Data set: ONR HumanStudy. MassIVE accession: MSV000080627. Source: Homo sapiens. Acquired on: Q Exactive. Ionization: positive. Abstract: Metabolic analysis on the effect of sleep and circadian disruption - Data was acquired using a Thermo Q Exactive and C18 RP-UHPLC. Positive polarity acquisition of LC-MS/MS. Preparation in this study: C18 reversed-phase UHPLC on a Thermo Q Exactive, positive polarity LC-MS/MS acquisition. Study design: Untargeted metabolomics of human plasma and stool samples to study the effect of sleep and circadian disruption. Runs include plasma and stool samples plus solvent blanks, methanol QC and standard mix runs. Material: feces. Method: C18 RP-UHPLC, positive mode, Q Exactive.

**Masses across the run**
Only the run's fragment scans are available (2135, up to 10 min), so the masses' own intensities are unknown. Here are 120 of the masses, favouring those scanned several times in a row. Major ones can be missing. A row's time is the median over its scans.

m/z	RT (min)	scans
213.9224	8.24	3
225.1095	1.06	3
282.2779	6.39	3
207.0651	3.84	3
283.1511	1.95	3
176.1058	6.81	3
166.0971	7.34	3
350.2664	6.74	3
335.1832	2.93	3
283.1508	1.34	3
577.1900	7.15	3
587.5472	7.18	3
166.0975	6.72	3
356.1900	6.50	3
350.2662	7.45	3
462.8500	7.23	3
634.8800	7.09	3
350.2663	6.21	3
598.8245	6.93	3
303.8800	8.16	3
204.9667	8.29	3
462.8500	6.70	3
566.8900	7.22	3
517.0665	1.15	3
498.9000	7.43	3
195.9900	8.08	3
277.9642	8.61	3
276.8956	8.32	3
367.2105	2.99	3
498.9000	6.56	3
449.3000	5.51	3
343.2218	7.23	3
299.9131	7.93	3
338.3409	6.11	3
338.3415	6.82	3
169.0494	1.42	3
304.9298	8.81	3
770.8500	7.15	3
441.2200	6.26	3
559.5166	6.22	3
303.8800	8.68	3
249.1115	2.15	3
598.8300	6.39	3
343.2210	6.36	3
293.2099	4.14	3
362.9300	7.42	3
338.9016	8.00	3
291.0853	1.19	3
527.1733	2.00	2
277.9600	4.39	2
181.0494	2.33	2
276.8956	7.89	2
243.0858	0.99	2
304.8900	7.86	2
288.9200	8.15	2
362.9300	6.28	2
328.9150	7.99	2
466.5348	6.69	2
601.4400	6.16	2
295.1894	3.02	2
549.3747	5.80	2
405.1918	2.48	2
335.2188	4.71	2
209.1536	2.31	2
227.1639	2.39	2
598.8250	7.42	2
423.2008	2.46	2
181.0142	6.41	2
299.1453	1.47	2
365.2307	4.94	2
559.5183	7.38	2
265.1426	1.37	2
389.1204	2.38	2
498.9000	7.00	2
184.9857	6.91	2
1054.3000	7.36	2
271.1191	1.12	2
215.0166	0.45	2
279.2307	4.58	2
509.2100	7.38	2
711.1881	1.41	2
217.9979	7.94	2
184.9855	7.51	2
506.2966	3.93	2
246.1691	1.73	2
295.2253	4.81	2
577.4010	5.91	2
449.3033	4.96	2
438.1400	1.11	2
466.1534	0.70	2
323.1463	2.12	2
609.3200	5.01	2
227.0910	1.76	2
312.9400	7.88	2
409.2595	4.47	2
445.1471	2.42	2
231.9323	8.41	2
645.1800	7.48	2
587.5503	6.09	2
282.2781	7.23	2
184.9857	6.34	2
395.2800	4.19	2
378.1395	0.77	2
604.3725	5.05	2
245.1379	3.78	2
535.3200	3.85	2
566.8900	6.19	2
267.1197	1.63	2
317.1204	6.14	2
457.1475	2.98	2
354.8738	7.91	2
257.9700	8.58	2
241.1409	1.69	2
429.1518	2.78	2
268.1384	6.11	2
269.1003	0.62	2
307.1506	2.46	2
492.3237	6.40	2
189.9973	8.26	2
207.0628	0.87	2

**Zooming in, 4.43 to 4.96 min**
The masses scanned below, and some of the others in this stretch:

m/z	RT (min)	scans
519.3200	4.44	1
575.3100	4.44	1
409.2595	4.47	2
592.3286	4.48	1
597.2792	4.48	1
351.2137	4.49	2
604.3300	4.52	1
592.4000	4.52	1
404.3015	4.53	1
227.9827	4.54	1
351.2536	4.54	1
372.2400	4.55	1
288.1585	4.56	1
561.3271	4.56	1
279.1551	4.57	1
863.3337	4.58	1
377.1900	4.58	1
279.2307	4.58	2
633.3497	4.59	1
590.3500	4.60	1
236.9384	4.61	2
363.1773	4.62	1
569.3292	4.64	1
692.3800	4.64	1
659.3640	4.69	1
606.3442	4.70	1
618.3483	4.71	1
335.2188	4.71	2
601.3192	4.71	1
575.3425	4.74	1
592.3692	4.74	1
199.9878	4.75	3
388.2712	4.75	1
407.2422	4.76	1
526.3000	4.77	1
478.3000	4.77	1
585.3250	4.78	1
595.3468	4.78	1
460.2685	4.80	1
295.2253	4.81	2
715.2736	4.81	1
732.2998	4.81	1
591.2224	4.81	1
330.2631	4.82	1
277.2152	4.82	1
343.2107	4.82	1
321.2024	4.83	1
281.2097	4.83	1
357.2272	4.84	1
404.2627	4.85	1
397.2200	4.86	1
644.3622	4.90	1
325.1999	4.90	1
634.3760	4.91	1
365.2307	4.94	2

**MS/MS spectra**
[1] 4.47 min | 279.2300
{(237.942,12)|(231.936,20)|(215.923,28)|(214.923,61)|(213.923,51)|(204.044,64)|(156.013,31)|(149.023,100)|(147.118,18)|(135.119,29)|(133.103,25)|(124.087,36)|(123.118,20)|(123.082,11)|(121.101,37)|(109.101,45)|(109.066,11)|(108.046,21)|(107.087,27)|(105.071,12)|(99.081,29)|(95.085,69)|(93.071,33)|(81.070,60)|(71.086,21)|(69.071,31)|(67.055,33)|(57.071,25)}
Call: Tentative composition C18H31O2+.
Peaks:
  57.071: C4H9+
  67.055: C5H7+
  69.071: C5H9+
  71.086: C5H11+
  81.070: C6H9+
  93.071: C7H9+
  95.085: C7H11+
  99.081: C6H11O+
  105.071: C8H9+
  107.087: C8H11+
  109.066: C7H9O+
  109.101: C8H13+
  121.101: C9H13+
  123.082: C8H11O+
  123.118: C9H15+
  147.118: C11H15+

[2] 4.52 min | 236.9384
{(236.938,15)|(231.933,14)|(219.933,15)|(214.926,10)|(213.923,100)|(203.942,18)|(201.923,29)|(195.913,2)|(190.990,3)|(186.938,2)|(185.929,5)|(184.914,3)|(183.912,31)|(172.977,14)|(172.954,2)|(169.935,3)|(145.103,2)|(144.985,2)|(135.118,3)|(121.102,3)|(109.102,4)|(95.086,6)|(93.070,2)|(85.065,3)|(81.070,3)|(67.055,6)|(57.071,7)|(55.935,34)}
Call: Likely inorganic or metal-containing ion.

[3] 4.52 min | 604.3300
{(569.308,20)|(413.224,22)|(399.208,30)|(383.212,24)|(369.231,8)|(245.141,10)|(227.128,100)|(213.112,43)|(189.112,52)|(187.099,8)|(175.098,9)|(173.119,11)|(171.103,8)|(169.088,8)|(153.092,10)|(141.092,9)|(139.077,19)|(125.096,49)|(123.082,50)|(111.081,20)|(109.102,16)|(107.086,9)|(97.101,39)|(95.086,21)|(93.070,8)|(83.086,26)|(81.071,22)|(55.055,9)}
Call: Tentative composition C29H50NO12+. This ion alone may not settle the call.
Peaks:
  55.055: C4H7+
  81.071: C6H9+
  83.086: C6H11+
  93.070: C7H9+
  95.086: C7H11+
  97.101: C7H13+
  107.086: C8H11+
  109.102: C8H13+
  111.081: C7H11O+
  125.096: C8H13O+
  141.092: C8H13O2+
  153.092: C9H13O2+
  171.103: C9H15O3+
  189.112: C9H17O4+
  213.112: C11H17O4+
  227.128: C12H19O4+

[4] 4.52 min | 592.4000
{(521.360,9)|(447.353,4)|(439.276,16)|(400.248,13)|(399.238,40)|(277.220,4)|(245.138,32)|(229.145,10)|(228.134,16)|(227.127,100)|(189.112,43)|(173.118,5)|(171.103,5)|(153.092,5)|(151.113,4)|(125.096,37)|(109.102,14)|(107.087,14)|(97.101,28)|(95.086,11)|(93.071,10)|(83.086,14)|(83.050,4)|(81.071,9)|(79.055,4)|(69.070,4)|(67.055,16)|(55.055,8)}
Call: Small ions: 109.102 C8H13+, 107.087 C8H11+, 97.101 C7H13+, 95.086 C7H11+, 93.071 C7H9+, 83.086 C6H11+, 81.071 C6H9+, 67.055 C5H7+, 55.055 C4H7+. Formula candidates: C37H54NO5+, score 0.38.

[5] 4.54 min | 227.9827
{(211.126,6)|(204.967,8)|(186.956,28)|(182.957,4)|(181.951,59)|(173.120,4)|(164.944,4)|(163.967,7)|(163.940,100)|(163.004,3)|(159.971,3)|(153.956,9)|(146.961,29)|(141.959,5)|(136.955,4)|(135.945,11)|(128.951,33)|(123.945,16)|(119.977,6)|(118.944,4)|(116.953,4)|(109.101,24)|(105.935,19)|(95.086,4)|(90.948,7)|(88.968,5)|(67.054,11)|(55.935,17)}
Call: Likely inorganic or metal-containing ion.

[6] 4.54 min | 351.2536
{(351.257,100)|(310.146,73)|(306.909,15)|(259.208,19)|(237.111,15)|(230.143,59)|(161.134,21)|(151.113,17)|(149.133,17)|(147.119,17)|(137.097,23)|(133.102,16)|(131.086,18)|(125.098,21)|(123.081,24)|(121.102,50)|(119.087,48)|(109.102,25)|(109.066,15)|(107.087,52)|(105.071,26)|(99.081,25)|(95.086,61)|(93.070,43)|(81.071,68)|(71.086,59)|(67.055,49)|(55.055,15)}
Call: The ion is C21H35O4+.
Peaks:
  55.055: C4H7+
  67.055: C5H7+
  71.086: C5H11+
  81.071: C6H9+
  93.070: C7H9+
  95.086: C7H11+
  99.081: C6H11O+
  105.071: C8H9+
  107.087: C8H11+
  109.066: C7H9O+
  109.102: C8H13+
  121.102: C9H13+
  123.081: C8H11O+
  131.086: C10H11+
  133.102: C10H13+
  137.097: C9H13O+
  149.133: C11H17+
  161.134: C12H17+
  237.111: C13H17O4+
  351.257: precursor

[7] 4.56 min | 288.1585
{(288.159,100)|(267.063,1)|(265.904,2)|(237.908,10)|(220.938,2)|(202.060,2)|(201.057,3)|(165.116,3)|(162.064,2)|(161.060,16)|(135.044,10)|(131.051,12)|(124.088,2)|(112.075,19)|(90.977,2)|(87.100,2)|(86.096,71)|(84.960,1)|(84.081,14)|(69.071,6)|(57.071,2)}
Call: Tentatively Piperanine, O=C(C=CCCc1ccc2c(c1)OCO2)N1CCCCC1 or a related isomer (C17H21NO3, [M+H]+). Class: Benzodioxoles.
Peaks:
  69.071: C5H9+
  84.081: C5H10N+
  86.096: C5H12N+
  112.075: C6H10NO+
  135.044: C8H7O2+
  161.060: C10H9O2+
  288.159: precursor

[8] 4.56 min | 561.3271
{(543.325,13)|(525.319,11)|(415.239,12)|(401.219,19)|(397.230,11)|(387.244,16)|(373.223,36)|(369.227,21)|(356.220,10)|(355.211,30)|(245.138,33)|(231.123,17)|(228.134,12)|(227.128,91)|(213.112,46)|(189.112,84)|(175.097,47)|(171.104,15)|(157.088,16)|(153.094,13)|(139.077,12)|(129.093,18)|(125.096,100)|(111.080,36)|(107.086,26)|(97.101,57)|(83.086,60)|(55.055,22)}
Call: Tentative composition C28H49O11+.
Peaks:
  55.055: C4H7+
  83.086: C6H11+
  97.101: C7H13+
  107.086: C8H11+
  111.080: C7H11O+
  125.096: C8H13O+
  175.097: C8H15O4+
  189.112: C9H17O4+
  213.112: C11H17O4+
  227.128: C12H19O4+
  231.123: C11H19O5+
  245.138: C12H21O5+
  355.211: C19H31O6+
  369.227: C20H33O6+
  373.223: C19H33O7+
  401.219: C20H33O8+

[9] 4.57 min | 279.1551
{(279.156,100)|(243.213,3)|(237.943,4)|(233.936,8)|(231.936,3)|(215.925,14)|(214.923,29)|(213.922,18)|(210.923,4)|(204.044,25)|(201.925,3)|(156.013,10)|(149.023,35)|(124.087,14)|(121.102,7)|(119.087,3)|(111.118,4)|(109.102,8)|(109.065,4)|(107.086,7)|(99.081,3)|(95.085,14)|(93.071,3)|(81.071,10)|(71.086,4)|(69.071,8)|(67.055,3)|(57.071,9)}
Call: Small ions: 121.102 C9H13+, 111.118 C8H15+, 109.102 C8H13+, 107.086 C8H11+, 95.085 C7H11+, 93.071 C7H9+, 81.071 C6H9+, 71.086 C5H11+, 69.071 C5H9+, 67.055 C5H7+, 57.071 C4H9+.

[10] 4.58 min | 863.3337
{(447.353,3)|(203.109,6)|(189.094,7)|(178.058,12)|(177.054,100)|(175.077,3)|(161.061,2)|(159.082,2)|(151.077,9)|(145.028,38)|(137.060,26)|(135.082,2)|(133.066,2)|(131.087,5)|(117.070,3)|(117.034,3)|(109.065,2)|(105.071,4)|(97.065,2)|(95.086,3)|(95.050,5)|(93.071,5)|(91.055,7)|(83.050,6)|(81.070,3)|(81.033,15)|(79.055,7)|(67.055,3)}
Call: Small ions: 131.087 C10H11+, 93.071 C7H9+, 91.055 C7H7+, 79.055 C6H7+.

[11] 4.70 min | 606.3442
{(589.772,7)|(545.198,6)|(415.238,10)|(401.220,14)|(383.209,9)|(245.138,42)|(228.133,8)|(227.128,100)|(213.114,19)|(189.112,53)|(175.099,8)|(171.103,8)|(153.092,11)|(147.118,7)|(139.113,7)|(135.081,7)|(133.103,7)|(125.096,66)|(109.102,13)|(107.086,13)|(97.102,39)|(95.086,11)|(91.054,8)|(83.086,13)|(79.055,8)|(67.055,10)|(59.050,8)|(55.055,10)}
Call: Tentative composition C29H52NO12+.
Peaks:
  55.055: C4H7+
  59.050: C3H7O+
  67.055: C5H7+
  79.055: C6H7+
  83.086: C6H11+
  91.054: C7H7+
  95.086: C7H11+
  97.102: C7H13+
  107.086: C8H11+
  109.102: C8H13+
  125.096: C8H13O+
  135.081: C9H11O+
  147.118: C11H15+
  153.092: C9H13O2+
  171.103: C9H15O3+
  189.112: C9H17O4+
  227.128: C12H19O4+
  245.138: C12H21O5+
  383.209: C20H31O7+
  401.220: C20H33O8+

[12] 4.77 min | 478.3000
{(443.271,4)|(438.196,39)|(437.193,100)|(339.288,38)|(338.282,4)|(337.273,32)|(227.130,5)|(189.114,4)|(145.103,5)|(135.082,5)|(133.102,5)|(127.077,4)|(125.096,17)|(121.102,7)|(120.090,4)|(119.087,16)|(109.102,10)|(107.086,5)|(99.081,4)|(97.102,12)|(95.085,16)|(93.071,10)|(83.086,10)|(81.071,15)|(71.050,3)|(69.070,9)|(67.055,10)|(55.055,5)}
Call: Likely formula C23H40O9 ([M+NH4]+, ion C23H44NO9+). This scan alone may not settle the call.
Peaks:
  55.055: C4H7+
  67.055: C5H7+
  69.070: C5H9+
  81.071: C6H9+
  83.086: C6H11+
  93.071: C7H9+
  95.085: C7H11+
  97.102: C7H13+
  107.086: C8H11+
  109.102: C8H13+
  119.087: C9H11+
  121.102: C9H13+
  125.096: C8H13O+
  133.102: C10H13+
  135.082: C9H11O+
  337.273: C21H37O3+
  339.288: C21H39O3+

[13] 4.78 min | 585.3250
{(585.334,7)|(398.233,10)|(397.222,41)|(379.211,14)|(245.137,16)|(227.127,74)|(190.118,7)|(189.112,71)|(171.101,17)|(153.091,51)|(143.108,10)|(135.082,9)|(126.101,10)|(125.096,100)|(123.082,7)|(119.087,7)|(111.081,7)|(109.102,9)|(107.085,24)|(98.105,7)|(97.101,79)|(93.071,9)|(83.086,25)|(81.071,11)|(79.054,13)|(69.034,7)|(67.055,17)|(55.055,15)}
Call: Tentative composition C30H49O11+.
Peaks:
  55.055: C4H7+
  67.055: C5H7+
  69.034: C4H5O+
  79.054: C6H7+
  81.071: C6H9+
  83.086: C6H11+
  93.071: C7H9+
  97.101: C7H13+
  107.085: C8H11+
  109.102: C8H13+
  111.081: C7H11O+
  119.087: C9H11+
  123.082: C8H11O+
  125.096: C8H13O+
  153.091: C9H13O2+
  171.101: C9H15O3+
  189.112: C9H17O4+
  227.127: C12H19O4+
  245.137: C12H21O5+
  379.211: C21H31O6+
  397.222: C21H33O7+

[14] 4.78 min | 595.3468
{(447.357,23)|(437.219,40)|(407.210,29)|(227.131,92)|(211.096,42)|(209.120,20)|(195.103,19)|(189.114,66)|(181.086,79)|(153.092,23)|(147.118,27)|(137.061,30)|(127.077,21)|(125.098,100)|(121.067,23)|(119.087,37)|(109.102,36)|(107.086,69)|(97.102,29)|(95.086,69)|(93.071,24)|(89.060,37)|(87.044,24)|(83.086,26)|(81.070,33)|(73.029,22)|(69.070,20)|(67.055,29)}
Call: Small ions: 127.077 C7H11O2+, 119.087 C9H11+, 109.102 C8H13+, 107.086 C8H11+, 97.102 C7H13+, 95.086 C7H11+, 93.071 C7H9+, 89.060 C4H9O2+, 87.044 C4H7O2+, 83.086 C6H11+, 81.070 C6H9+, 73.029 C3H5O2+, 69.070 C5H9+, 67.055 C5H7+. Commonly read as 89.060 (polyethylene glycol unit), though other structures fit.

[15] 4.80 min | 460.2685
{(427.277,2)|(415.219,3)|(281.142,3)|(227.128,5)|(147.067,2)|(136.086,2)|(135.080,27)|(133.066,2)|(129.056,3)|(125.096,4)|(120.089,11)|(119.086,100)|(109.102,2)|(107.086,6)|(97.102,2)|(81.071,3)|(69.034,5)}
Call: Likely formula C26H34O6 ([M+NH4]+, ion C26H38NO6+). This scan alone may not settle the call.
Peaks:
  69.034: C4H5O+
  107.086: C8H11+
  119.086: C9H11+
  135.080: C9H11O+
  227.128: C12H19O4+

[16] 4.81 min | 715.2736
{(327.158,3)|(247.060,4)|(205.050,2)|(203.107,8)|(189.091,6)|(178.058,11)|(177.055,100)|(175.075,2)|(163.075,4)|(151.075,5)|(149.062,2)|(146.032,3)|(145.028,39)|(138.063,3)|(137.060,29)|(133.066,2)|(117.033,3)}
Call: Tentative composition C40H43O12+. Class: Dibenzylbutane lignans.
Peaks:
  137.060: C8H9O2+
  145.028: C9H5O2+
  151.075: C9H11O2+
  163.075: C10H11O2+
  177.055: C10H9O3+
  189.091: C12H13O2+
  203.107: C13H15O2+
  247.060: C13H11O5+

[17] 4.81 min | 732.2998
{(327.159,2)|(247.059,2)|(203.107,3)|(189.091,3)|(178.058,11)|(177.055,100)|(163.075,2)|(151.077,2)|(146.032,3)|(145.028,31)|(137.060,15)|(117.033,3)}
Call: [M+NH4]+ of C40H42O12; best candidate, uncertain: COc1cc(C=CC(=O)OCC(Cc2ccc(O)c(OC)c2)C(COC(=O)C=Cc2ccc(O)c(OC)c2)Cc2ccc(O)c(OC)c2)ccc1O. Class: Dibenzylbutane lignans.
Structure candidates for C40H42O12 [M+NH4]+, most likely first:
  COc1cc(C=CC(=O)OCC(Cc2ccc(O)c(OC)c2)C(COC(=O)C=Cc2ccc(O)c(OC)c2)Cc2ccc(O)c(OC)c2)ccc1O 0.65
  COc1ccc(C=CC(=O)OCC(Cc2ccc(O)c(OC)c2)C(COC(=O)C=Cc2ccc(O)c(OC)c2)Cc2ccc(O)c(OC)c2)cc1O 0.07
  none of these 0.28
Peaks:
  137.060: C8H9O2+
  145.028: C9H5O2+
  177.055: C10H9O3+

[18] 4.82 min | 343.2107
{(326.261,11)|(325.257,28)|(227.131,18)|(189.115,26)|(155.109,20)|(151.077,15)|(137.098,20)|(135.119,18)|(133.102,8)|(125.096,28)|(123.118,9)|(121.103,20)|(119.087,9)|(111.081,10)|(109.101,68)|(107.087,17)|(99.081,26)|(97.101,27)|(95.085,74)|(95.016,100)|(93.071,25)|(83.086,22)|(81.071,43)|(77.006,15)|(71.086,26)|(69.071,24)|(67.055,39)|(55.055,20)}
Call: Likely formula C18H30O6 ([M+H]+, ion C18H31O6+).
Peaks:
  55.055: C4H7+
  67.055: C5H7+
  69.071: C5H9+
  71.086: C5H11+
  81.071: C6H9+
  83.086: C6H11+
  93.071: C7H9+
  95.085: C7H11+
  97.101: C7H13+
  99.081: C6H11O+
  107.087: C8H11+
  109.101: C8H13+
  111.081: C7H11O+
  119.087: C9H11+
  123.118: C9H15+
  125.096: C8H13O+
  133.102: C10H13+

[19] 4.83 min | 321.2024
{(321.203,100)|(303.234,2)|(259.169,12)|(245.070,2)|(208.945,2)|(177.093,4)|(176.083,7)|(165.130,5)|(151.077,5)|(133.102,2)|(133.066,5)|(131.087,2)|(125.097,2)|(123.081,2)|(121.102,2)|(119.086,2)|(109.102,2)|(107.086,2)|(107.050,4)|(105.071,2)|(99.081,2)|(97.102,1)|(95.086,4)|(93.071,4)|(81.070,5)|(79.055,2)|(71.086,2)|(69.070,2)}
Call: Tentative composition C17H30NaO4+.

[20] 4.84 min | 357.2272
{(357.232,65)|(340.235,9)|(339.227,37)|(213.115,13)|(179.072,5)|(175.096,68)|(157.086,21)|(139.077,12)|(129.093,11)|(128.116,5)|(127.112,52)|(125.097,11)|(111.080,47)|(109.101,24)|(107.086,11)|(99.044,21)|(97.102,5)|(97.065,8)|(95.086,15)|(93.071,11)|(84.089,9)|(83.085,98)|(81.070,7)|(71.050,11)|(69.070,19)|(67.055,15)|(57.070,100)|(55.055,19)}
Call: Formula candidates: C19H33O6+, score 0.63. The first would be C19H32O6 as [M+H]+. If C19H33O6+: assigned ions: 175.096 C8H15O4+, 157.086 C8H13O3+, 127.112 C8H15O+, 125.097 C8H13O+, 111.080 C7H11O+, 109.101 C8H13+, 107.086 C8H11+, 99.044 C5H7O2+, 97.102 C7H13+, 97.065 C6H9O+, 95.086 C7H11+, 93.071 C7H9+, 83.085 C6H11+, 81.070 C6H9+, 71.050 C4H7O+, 69.070 C5H9+, 67.055 C5H7+, 57.070 C4H9+, 55.055 C4H7+.

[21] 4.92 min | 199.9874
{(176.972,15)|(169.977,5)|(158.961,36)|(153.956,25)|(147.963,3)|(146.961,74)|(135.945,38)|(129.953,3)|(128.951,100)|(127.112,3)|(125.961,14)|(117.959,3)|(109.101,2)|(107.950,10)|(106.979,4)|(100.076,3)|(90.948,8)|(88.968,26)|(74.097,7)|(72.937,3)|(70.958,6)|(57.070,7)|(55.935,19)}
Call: Likely inorganic or metal-containing ion.

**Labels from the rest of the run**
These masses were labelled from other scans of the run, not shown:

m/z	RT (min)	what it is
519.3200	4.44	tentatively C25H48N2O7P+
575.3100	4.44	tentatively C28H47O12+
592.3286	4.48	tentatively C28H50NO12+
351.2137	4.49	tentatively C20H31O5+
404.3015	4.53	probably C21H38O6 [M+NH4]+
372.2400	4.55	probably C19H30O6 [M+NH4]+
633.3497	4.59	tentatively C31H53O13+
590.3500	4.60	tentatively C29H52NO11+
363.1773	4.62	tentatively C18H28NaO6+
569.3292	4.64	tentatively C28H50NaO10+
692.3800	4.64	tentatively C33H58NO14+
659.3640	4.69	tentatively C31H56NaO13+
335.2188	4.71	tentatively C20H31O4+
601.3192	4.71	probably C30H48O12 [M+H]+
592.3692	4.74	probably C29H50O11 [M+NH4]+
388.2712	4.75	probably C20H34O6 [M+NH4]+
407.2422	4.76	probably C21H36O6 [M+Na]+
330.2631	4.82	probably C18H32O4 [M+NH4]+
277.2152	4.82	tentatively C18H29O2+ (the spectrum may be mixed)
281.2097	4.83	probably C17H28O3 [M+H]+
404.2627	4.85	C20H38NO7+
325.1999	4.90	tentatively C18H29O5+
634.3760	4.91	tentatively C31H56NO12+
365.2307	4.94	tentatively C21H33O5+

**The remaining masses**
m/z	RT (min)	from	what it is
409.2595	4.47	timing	probably [M+Na]+ of the molecule that gives 404.3015 (C21H38O6)
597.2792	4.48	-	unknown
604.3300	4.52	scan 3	tentatively C29H50NO12+
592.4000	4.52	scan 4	unknown
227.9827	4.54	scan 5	probably an inorganic or metal-containing ion
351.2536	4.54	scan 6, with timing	probably [M+H-2H2O]+ of the molecule that gives 404.3015 (C21H38O6)
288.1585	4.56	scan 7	tentatively Piperanine or an isomer, C17H21NO3 [M+H]+
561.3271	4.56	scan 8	tentatively C28H49O11+
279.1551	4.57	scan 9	unknown
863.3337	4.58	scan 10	unknown
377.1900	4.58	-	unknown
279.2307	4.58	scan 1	tentatively C18H31O2+
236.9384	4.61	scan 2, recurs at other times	probably an inorganic or metal-containing ion (perhaps background, or a peak's tail)
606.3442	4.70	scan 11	tentatively C29H52NO12+
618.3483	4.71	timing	probably [M+NH4]+ of the molecule that gives 601.3192 (C30H48O12)
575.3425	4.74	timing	probably [M+H]+ of the molecule that gives 592.3692 (C29H50O11)
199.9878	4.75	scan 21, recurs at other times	probably an inorganic or metal-containing ion (perhaps background, or a peak's tail)
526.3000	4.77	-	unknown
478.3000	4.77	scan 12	probably C23H40O9 [M+NH4]+
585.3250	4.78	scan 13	tentatively C30H49O11+
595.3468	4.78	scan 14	unknown
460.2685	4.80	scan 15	probably C26H34O6 [M+NH4]+
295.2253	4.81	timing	probably [M+H-H2O]+ of the molecule that gives 330.2631 (C18H32O4)
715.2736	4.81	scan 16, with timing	probably [M+H]+ of the molecule that gives 732.2998 (C40H42O12)
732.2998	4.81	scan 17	tentatively COc1cc(C=CC(=O)OCC(Cc2ccc(O)c(OC)c2)C(COC(=O)C=Cc2ccc(O)c(OC)c2)Cc2ccc(O)c(OC)c2)ccc1O, C40H42O12 [M+NH4]+
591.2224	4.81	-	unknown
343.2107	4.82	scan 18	probably C18H30O6 [M+H]+
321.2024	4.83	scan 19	tentatively C17H30NaO4+
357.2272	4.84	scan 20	unknown
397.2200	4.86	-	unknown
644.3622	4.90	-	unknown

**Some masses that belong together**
- At 4.53 min, 3 masses probably come from one molecule, C21H38O6: 404.3015 [M+NH4]+, 409.2595 [M+Na]+ and 351.2536 [M+H-2H2O]+.
- At 4.71 min, 2 masses probably come from one molecule, C30H48O12: 601.3192 [M+H]+ and 618.3483 [M+NH4]+.
- At 4.74 min, 2 masses probably come from one molecule, C29H50O11: 592.3692 [M+NH4]+ and 575.3425 [M+H]+.
- At 4.81 min, 2 masses probably come from one molecule, tentatively COc1cc(C=CC(=O)OCC(Cc2ccc(O)c(OC)c2)C(COC(=O)C=Cc2ccc(O)c(OC)c2)Cc2ccc(O)c(OC)c2)ccc1O (C40H42O12): 732.2998 [M+NH4]+ and 715.2736 [M+H]+.
- At 4.82 min, 2 masses probably come from one molecule, C18H32O4: 330.2631 [M+NH4]+ and 295.2253 [M+H-H2O]+.